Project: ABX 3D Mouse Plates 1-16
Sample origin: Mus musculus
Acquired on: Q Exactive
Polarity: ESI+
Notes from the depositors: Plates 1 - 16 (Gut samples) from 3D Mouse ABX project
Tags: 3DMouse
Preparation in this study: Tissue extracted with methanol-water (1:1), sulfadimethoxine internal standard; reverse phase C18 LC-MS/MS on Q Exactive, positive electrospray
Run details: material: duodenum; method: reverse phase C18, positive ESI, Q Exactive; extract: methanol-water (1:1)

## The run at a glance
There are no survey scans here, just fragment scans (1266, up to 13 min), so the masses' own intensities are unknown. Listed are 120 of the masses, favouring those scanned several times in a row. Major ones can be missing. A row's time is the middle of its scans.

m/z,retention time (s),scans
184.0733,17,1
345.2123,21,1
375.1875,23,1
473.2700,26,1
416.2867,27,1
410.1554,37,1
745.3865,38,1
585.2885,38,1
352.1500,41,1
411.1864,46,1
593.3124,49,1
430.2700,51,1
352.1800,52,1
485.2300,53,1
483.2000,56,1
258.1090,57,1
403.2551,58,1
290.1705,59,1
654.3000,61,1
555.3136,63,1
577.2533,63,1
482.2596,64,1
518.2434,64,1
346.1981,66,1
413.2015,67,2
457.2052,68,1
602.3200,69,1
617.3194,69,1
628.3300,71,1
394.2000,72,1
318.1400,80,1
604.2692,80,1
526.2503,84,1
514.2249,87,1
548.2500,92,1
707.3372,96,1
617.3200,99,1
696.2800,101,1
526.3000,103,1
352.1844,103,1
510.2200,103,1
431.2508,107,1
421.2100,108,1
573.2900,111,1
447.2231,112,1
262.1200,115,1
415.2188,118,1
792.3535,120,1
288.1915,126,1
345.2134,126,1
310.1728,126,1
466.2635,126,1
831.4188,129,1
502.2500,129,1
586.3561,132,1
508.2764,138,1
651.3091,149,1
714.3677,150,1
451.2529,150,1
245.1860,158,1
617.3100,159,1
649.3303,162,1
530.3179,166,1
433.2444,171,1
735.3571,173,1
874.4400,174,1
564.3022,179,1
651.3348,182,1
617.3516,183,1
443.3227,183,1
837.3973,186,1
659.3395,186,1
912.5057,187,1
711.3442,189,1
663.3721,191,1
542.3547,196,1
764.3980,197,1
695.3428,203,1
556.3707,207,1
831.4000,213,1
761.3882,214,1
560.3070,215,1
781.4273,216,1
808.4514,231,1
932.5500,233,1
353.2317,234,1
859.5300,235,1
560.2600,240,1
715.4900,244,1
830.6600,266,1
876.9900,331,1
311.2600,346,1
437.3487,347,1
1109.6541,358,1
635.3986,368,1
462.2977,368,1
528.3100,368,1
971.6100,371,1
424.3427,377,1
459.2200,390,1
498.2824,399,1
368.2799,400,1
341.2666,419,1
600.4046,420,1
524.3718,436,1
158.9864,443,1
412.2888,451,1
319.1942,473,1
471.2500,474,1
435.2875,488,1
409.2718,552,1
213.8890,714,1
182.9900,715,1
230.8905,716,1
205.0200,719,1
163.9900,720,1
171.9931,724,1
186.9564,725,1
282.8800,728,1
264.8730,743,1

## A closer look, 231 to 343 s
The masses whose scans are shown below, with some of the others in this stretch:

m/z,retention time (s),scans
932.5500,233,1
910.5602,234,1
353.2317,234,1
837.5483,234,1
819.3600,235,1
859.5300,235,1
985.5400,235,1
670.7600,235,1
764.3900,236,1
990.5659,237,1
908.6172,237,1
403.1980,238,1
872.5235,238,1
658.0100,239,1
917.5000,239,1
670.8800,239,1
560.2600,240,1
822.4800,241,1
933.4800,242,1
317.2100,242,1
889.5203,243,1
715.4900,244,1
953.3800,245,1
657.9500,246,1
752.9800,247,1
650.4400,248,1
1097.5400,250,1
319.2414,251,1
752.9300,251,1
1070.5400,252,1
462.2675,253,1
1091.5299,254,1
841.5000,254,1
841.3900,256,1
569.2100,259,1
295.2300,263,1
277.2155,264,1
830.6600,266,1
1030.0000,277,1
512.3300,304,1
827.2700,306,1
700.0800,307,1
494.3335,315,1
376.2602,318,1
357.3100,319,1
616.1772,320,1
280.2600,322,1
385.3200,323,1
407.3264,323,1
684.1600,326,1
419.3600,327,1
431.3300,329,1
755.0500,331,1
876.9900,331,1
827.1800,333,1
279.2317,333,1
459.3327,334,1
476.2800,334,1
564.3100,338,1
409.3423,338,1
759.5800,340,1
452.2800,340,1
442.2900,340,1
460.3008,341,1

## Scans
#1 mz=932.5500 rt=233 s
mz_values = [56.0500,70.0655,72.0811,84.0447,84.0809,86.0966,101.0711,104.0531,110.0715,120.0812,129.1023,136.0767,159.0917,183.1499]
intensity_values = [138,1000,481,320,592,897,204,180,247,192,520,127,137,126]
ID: Small ions: 159.0917 C10H11N2+, 120.0812 C8H10N+, 110.0715 C5H8N3+, 101.0711 C4H9N2O+, 86.0966 C5H12N+, 84.0809 C5H10N+, 84.0447 C4H6NO+, 72.0811 C4H10N+, 70.0655 C4H8N+, 56.0500 C3H6N+. Formula: undetermined. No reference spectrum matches.

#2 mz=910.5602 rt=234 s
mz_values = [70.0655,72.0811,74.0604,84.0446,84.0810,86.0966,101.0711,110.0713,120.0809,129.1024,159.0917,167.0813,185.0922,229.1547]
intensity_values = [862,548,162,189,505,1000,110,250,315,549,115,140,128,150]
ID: Small ions: 159.0917 C10H11N2+, 120.0809 C8H10N+, 110.0713 C5H8N3+, 101.0711 C4H9N2O+, 86.0966 C5H12N+, 84.0810 C5H10N+, 84.0446 C4H6NO+, 74.0604 C3H8NO+, 72.0811 C4H10N+, 70.0655 C4H8N+. Formula: undetermined. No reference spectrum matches.

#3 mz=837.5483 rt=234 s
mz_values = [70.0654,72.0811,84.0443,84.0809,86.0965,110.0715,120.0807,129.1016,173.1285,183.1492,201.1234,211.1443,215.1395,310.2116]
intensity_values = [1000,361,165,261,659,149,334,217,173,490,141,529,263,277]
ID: Best ion formula, uncertain: C41H73N8O10+. Estimated probability 0.69.
Peaks:
  215.1395: C10H19N2O3+
  211.1443: C11H19N2O2+
  201.1234: C9H17N2O3+
  183.1492: C10H19N2O+
  173.1285: C8H17N2O2+
  120.0807: C8H10N+
  110.0715: C5H8N3+
  86.0965: C5H12N+
  84.0809: C5H10N+
  84.0443: C4H6NO+
  72.0811: C4H10N+
  70.0654: C4H8N+

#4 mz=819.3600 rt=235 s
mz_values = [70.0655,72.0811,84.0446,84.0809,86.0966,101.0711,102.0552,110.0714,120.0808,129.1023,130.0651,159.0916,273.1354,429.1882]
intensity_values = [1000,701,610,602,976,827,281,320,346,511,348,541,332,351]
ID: Small ions: 159.0916 C10H11N2+, 130.0651 C9H8N+, 120.0808 C8H10N+, 110.0714 C5H8N3+, 102.0552 C4H8NO2+, 101.0711 C4H9N2O+, 86.0966 C5H12N+, 84.0809 C5H10N+, 84.0446 C4H6NO+, 72.0811 C4H10N+, 70.0655 C4H8N+. Formula: undetermined. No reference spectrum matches.

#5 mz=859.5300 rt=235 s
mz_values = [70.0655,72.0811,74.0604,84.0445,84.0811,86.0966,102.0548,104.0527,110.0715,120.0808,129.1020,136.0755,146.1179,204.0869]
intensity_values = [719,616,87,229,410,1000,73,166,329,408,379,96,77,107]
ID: Small ions: 146.1179 C7H16NO2+, 120.0808 C8H10N+, 110.0715 C5H8N3+, 102.0548 C4H8NO2+, 86.0966 C5H12N+, 84.0811 C5H10N+, 84.0445 C4H6NO+, 74.0604 C3H8NO+, 72.0811 C4H10N+, 70.0655 C4H8N+. Formula: undetermined. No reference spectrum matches.

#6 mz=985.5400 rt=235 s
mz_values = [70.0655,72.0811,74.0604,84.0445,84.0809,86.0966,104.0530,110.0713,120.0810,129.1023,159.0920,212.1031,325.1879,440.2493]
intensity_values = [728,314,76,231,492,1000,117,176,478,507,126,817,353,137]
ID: Small ions: 159.0920 C10H11N2+, 120.0810 C8H10N+, 110.0713 C5H8N3+, 86.0966 C5H12N+, 84.0809 C5H10N+, 84.0445 C4H6NO+, 74.0604 C3H8NO+, 72.0811 C4H10N+, 70.0655 C4H8N+. Formula: undetermined. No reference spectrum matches.

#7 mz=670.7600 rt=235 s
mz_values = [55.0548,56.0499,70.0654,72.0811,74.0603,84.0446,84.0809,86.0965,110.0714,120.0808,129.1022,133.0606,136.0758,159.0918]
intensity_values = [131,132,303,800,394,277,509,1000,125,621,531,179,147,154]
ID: Small ions: 159.0918 C10H11N2+, 136.0758 C8H10NO+, 120.0808 C8H10N+, 110.0714 C5H8N3+, 86.0965 C5H12N+, 84.0809 C5H10N+, 84.0446 C4H6NO+, 74.0603 C3H8NO+, 72.0811 C4H10N+, 70.0654 C4H8N+, 56.0499 C3H6N+, 55.0548 C4H7+. Formula: undetermined. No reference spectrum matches.

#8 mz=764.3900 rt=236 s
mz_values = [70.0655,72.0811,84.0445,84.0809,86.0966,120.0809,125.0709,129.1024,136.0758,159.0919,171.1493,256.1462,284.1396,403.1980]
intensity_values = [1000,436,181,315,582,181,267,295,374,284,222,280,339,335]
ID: Small ions: 171.1493 C9H19N2O+, 159.0919 C10H11N2+, 136.0758 C8H10NO+, 125.0709 C6H9N2O+, 120.0809 C8H10N+, 86.0966 C5H12N+, 84.0809 C5H10N+, 84.0445 C4H6NO+, 72.0811 C4H10N+, 70.0655 C4H8N+. Formula: undetermined. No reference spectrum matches.

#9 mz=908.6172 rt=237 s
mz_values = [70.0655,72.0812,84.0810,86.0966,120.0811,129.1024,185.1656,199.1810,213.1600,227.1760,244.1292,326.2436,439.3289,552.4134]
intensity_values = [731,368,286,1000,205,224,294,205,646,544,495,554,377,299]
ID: Small ions: 120.0811 C8H10N+, 86.0966 C5H12N+, 84.0810 C5H10N+, 72.0812 C4H10N+, 70.0655 C4H8N+. Formula: undetermined. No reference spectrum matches.

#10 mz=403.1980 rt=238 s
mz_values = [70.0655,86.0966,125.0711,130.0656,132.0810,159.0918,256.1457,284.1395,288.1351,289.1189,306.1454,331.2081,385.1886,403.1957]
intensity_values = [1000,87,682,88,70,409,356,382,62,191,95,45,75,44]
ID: Tentatively CC(O)C(NC(=O)C(Cc1c[nH]c2ccccc12)NC(=O)C1CCCN1)C(=O)O or a related isomer (C20H26N4O5, [M+H]+). Estimated probability 0.53.
Possible structures for C20H26N4O5 [M+H]+ (probability):
  CC(O)C(NC(=O)C(Cc1c[nH]c2ccccc12)NC(=O)C1CCCN1)C(=O)O, p=0.44
  not listed, p=0.56
Peaks:
  403.1957: precursor
  385.1886: C20H25N4O4+
  306.1454: C15H20N3O4+
  289.1189: C15H17N2O4+
  288.1351: C15H18N3O3+
  284.1395: C16H18N3O2+
  159.0918: C10H11N2+
  132.0810: C9H10N+
  130.0656: C9H8N+
  125.0711: C6H9N2O+
  86.0966: C5H12N+
  70.0655: C4H8N+

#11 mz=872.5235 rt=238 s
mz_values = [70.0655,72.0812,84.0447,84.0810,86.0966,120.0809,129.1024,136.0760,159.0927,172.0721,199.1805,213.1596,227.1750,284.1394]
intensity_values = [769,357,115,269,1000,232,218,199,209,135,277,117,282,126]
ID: Small ions: 136.0760 C8H10NO+, 120.0809 C8H10N+, 86.0966 C5H12N+, 84.0810 C5H10N+, 84.0447 C4H6NO+, 72.0812 C4H10N+, 70.0655 C4H8N+. Formula: undetermined. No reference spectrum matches.

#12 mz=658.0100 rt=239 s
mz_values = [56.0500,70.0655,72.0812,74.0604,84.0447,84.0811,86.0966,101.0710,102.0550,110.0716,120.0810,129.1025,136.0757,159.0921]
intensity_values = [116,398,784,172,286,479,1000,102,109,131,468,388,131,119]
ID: Small ions: 159.0921 C10H11N2+, 136.0757 C8H10NO+, 120.0810 C8H10N+, 102.0550 C4H8NO2+, 101.0710 C4H9N2O+, 86.0966 C5H12N+, 84.0811 C5H10N+, 84.0447 C4H6NO+, 74.0604 C3H8NO+, 72.0812 C4H10N+, 70.0655 C4H8N+, 56.0500 C3H6N+. Formula: undetermined. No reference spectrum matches.

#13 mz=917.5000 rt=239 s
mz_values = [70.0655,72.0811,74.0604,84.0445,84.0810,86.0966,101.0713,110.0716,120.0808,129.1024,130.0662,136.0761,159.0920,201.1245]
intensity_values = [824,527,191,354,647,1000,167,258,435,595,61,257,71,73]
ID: Best ion formula, uncertain: C44H69N8O13+. This scan alone may not settle the call. Estimated probability 0.68.
Peaks:
  201.1245: C9H17N2O3+
  159.0920: C10H11N2+
  136.0761: C8H10NO+
  130.0662: C9H8N+
  120.0808: C8H10N+
  110.0716: C5H8N3+
  101.0713: C4H9N2O+
  86.0966: C5H12N+
  84.0810: C5H10N+
  84.0445: C4H6NO+
  74.0604: C3H8NO+
  72.0811: C4H10N+
  70.0655: C4H8N+

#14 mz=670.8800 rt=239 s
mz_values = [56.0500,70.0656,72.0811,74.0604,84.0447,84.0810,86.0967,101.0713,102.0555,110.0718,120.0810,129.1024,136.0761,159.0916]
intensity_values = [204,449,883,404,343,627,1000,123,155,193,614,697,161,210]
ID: Small ions: 159.0916 C10H11N2+, 136.0761 C8H10NO+, 120.0810 C8H10N+, 102.0555 C4H8NO2+, 101.0713 C4H9N2O+, 86.0967 C5H12N+, 84.0810 C5H10N+, 84.0447 C4H6NO+, 74.0604 C3H8NO+, 72.0811 C4H10N+, 70.0656 C4H8N+, 56.0500 C3H6N+. Formula: undetermined. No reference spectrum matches.

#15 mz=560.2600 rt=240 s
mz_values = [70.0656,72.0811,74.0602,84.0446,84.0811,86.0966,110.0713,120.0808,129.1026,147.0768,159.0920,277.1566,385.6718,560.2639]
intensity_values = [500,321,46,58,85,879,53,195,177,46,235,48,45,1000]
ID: Small ions: 159.0920 C10H11N2+, 147.0768 C5H11N2O3+, 120.0808 C8H10N+, 110.0713 C5H8N3+, 86.0966 C5H12N+, 84.0811 C5H10N+, 84.0446 C4H6NO+, 74.0602 C3H8NO+, 72.0811 C4H10N+, 70.0656 C4H8N+. Tentative formulas, best first: C28H38N3O9+, score 0.20. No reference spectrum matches.

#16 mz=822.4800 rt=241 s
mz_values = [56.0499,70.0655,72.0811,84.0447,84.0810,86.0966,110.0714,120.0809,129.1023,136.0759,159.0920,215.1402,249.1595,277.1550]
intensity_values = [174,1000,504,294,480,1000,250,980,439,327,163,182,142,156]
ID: Small ions: 159.0920 C10H11N2+, 136.0759 C8H10NO+, 120.0809 C8H10N+, 110.0714 C5H8N3+, 86.0966 C5H12N+, 84.0810 C5H10N+, 84.0447 C4H6NO+, 72.0811 C4H10N+, 70.0655 C4H8N+, 56.0499 C3H6N+. Formula: undetermined. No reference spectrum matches.

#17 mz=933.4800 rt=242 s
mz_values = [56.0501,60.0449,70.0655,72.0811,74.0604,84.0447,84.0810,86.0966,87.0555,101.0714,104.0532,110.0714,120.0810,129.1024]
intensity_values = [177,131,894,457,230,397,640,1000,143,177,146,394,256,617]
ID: Small ions: 120.0810 C8H10N+, 110.0714 C5H8N3+, 101.0714 C4H9N2O+, 87.0555 C3H7N2O+, 86.0966 C5H12N+, 84.0810 C5H10N+, 84.0447 C4H6NO+, 74.0604 C3H8NO+, 72.0811 C4H10N+, 70.0655 C4H8N+, 60.0449 C2H6NO+, 56.0501 C3H6N+. Formula: undetermined. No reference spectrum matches.

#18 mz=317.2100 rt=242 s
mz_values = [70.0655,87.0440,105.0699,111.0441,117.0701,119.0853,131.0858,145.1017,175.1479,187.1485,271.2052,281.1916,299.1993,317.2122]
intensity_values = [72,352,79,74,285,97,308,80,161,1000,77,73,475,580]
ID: Best ion formula, uncertain: C20H29O3+. Estimated probability 0.79.
Peaks:
  317.2122: precursor
  271.2052: C19H27O+
  187.1485: C14H19+
  175.1479: C13H19+
  145.1017: C11H13+
  131.0858: C10H11+
  119.0853: C9H11+
  117.0701: C9H9+
  111.0441: C6H7O2+
  105.0699: C8H9+
  87.0440: C4H7O2+

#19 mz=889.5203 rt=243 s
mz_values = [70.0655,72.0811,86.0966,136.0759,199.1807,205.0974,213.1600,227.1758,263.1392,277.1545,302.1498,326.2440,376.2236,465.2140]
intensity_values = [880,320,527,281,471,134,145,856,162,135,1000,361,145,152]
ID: Tentatively CC(C)CC(N)C(=O)NC(CC(C)C)C(=O)NC(C(=O)NC(C(=O)NC(Cc1ccc(O)cc1)C(=O)N1CCCC1C(=O)NC(Cc1c[nH]c2ccccc12)C(=O)O)C(C)C)C(C)C or a related isomer (C47H68N8O9, [M+H]+). Estimated probability 0.63.
Peaks:
  326.2440: C17H32N3O3+
  302.1498: C16H20N3O3+
  277.1545: C15H21N2O3+
  263.1392: C14H19N2O3+
  227.1758: C12H23N2O2+
  213.1600: C11H21N2O2+
  205.0974: C11H13N2O2+
  199.1807: C11H23N2O+
  136.0759: C8H10NO+
  86.0966: C5H12N+
  72.0811: C4H10N+
  70.0655: C4H8N+

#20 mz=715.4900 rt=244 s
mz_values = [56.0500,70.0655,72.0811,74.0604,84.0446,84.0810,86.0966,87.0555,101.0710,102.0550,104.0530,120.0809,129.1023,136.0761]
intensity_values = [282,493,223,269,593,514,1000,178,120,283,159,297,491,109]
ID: Small ions: 136.0761 C8H10NO+, 120.0809 C8H10N+, 102.0550 C4H8NO2+, 101.0710 C4H9N2O+, 87.0555 C3H7N2O+, 86.0966 C5H12N+, 84.0810 C5H10N+, 84.0446 C4H6NO+, 74.0604 C3H8NO+, 72.0811 C4H10N+, 70.0655 C4H8N+, 56.0500 C3H6N+. Formula: undetermined. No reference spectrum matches.

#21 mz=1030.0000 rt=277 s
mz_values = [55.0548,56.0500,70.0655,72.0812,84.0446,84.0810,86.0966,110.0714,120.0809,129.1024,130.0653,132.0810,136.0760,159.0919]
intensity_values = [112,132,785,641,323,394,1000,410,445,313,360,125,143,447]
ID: Small ions: 159.0919 C10H11N2+, 136.0760 C8H10NO+, 132.0810 C9H10N+, 130.0653 C9H8N+, 120.0809 C8H10N+, 110.0714 C5H8N3+, 86.0966 C5H12N+, 84.0810 C5H10N+, 84.0446 C4H6NO+, 72.0812 C4H10N+, 70.0655 C4H8N+, 56.0500 C3H6N+, 55.0548 C4H7+. Formula: undetermined. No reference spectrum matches.

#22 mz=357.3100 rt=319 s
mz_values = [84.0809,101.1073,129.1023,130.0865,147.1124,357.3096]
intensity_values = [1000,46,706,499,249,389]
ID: Likely formula C20H40N2O3 ([M+H]+, ion C20H41N2O3+). Estimated probability 0.97.
Possible structures for C20H40N2O3 [M+H]+ (probability):
  N6-myristoyl lysine, CCCCCCCCCCCCCC(=O)NCCCCC(N)C(=O)O, p=0.13
  Lys-C14:0, CCCCCCCCCCCCCC(=O)NC(CCCCN)C(=O)O, p=0.13
  not listed, p=0.74
Peaks:
  357.3096: precursor
  147.1124: C6H15N2O2+
  130.0865: C6H12NO2+
  101.1073: C5H13N2+
  84.0809: C5H10N+

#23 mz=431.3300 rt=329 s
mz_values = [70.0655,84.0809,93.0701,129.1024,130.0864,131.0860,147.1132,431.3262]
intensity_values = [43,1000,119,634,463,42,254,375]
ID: Small ions: 147.1132 C6H15N2O2+, 130.0864 C6H12NO2+, 93.0701 C7H9+, 84.0809 C5H10N+. Tentative formulas, best first: C23H47N2O3S+, score 0.37. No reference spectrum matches.

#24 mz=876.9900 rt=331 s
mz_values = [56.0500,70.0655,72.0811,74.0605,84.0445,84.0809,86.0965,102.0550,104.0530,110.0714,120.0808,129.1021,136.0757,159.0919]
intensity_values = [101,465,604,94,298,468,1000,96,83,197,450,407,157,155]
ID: Small ions: 159.0919 C10H11N2+, 136.0757 C8H10NO+, 120.0808 C8H10N+, 110.0714 C5H8N3+, 102.0550 C4H8NO2+, 86.0965 C5H12N+, 84.0809 C5H10N+, 84.0445 C4H6NO+, 74.0605 C3H8NO+, 72.0811 C4H10N+, 70.0655 C4H8N+, 56.0500 C3H6N+. Formula: undetermined. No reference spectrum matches.

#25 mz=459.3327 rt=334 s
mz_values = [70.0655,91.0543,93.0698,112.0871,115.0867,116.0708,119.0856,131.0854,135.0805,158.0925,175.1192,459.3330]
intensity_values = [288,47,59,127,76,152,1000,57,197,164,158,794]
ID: Tentative: FA 20:5 amide of arginine (C26H42N4O3, [M+H]+).
Peaks:
  459.3330: precursor
  175.1192: C6H15N4O2+
  158.0925: C6H12N3O2+
  131.0854: C10H11+
  119.0856: C9H11+
  116.0708: C5H10NO2+
  115.0867: C5H11N2O+
  112.0871: C5H10N3+
  93.0698: C7H9+
  91.0543: C7H7+
  70.0655: C4H8N+

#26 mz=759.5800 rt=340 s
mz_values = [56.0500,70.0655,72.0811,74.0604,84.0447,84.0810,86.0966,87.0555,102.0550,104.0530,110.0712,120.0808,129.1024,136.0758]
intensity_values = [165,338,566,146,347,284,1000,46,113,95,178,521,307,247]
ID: Small ions: 136.0758 C8H10NO+, 120.0808 C8H10N+, 110.0712 C5H8N3+, 102.0550 C4H8NO2+, 86.0966 C5H12N+, 84.0810 C5H10N+, 84.0447 C4H6NO+, 74.0604 C3H8NO+, 72.0811 C4H10N+, 70.0655 C4H8N+, 56.0500 C3H6N+. Formula: undetermined. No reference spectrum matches.

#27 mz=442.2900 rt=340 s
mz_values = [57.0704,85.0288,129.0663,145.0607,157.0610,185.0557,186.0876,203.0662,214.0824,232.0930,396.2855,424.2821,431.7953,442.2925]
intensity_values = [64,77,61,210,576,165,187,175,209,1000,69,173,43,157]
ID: Best ion formula, uncertain: C22H40N3O6+. Another ion of the same compound would help confirm this. Estimated probability 0.55.
Peaks:
  442.2925: precursor
  424.2821: C22H38N3O5+
  396.2855: C21H38N3O4+
  232.0930: C8H14N3O5+
  214.0824: C8H12N3O4+
  203.0662: C7H11N2O5+
  186.0876: C7H12N3O3+
  185.0557: C7H9N2O4+
  157.0610: C6H9N2O3+
  145.0607: C5H9N2O3+
  129.0663: C5H9N2O2+
  85.0288: C4H5O2+
  57.0704: C4H9+

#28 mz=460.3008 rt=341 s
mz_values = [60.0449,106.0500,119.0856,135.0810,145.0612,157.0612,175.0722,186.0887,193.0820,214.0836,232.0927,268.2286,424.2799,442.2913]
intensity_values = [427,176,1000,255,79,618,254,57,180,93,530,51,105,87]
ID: Tentatively CCCCCCCCCCCCCC(=O)NCC(=O)NC(CO)C(=O)NC(CO)C(=O)O or a related isomer (C22H41N3O7, [M+H]+). Estimated probability 0.58.
Peaks:
  442.2913: C22H40N3O6+
  424.2799: C22H38N3O5+
  268.2286: C16H30NO2+
  232.0927: C8H14N3O5+
  193.0820: C6H13N2O5+
  175.0722: C6H11N2O4+
  157.0612: C6H9N2O3+
  145.0612: C5H9N2O3+
  135.0810: C9H11O+
  119.0856: C9H11+
  106.0500: C3H8NO3+
  60.0449: C2H6NO+

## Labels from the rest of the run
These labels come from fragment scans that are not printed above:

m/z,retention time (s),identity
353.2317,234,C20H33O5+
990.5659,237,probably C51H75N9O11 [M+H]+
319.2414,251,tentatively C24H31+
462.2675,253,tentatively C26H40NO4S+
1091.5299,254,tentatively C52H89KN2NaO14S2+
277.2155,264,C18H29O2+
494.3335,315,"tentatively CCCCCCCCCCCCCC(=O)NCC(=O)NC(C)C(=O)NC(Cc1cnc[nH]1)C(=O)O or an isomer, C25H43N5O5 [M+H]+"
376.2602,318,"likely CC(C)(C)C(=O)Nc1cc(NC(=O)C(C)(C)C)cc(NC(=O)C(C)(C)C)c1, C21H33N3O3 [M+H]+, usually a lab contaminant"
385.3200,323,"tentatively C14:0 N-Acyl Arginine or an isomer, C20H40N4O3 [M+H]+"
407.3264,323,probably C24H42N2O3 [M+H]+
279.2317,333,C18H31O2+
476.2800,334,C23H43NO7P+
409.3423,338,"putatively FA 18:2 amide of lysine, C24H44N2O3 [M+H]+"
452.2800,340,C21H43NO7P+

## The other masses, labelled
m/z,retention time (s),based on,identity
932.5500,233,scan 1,unknown
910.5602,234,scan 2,unknown
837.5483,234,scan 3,tentatively C41H73N8O10+
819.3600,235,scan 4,unknown
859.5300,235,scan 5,unknown
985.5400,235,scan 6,unknown
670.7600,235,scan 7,unknown
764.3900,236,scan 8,unknown
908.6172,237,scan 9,unknown
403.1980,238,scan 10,"tentatively CC(O)C(NC(=O)C(Cc1c[nH]c2ccccc12)NC(=O)C1CCCN1)C(=O)O or an isomer, C20H26N4O5 [M+H]+"
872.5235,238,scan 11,unknown
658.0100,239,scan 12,unknown
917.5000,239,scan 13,tentatively C44H69N8O13+
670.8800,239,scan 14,unknown
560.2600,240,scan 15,unknown
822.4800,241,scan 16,unknown
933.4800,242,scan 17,unknown
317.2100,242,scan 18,tentatively C20H29O3+
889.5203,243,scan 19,"tentatively CC(C)CC(N)C(=O)NC(CC(C)C)C(=O)NC(C(=O)NC(C(=O)NC(Cc1ccc(O)cc1)C(=O)N1CCCC1C(=O)NC(Cc1c[nH]c2ccccc12)C(=O)O)C(C)C)C(C)C or an isomer, C47H68N8O9 [M+H]+"
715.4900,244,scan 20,unknown
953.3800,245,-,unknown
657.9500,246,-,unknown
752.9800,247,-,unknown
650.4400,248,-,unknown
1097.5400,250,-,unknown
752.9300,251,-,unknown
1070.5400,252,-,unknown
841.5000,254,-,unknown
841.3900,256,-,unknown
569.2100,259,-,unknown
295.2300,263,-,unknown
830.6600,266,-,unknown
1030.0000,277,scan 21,unknown
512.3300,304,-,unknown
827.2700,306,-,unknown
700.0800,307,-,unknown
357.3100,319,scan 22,probably C20H40N2O3 [M+H]+
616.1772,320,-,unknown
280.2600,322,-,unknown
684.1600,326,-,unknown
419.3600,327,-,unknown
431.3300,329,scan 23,unknown
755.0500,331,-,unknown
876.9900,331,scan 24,unknown
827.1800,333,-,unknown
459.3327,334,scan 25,"tentatively FA 20:5 amide of arginine or an isomer, C26H42N4O3 [M+H]+"
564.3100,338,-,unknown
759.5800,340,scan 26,unknown
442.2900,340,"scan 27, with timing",probably [M+H-H2O]+ of the molecule that gives 460.3008 (C22H41N3O7)
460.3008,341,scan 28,"tentatively CCCCCCCCCCCCCC(=O)NCC(=O)NC(CO)C(=O)NC(CO)C(=O)O or an isomer, C22H41N3O7 [M+H]+"

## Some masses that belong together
- At 341 s, 2 masses probably come from one molecule, tentatively CCCCCCCCCCCCCC(=O)NCC(=O)NC(CO)C(=O)NC(CO)C(=O)O or an isomer (C22H41N3O7): 460.3008 [M+H]+ and 442.2900 [M+H-H2O]+.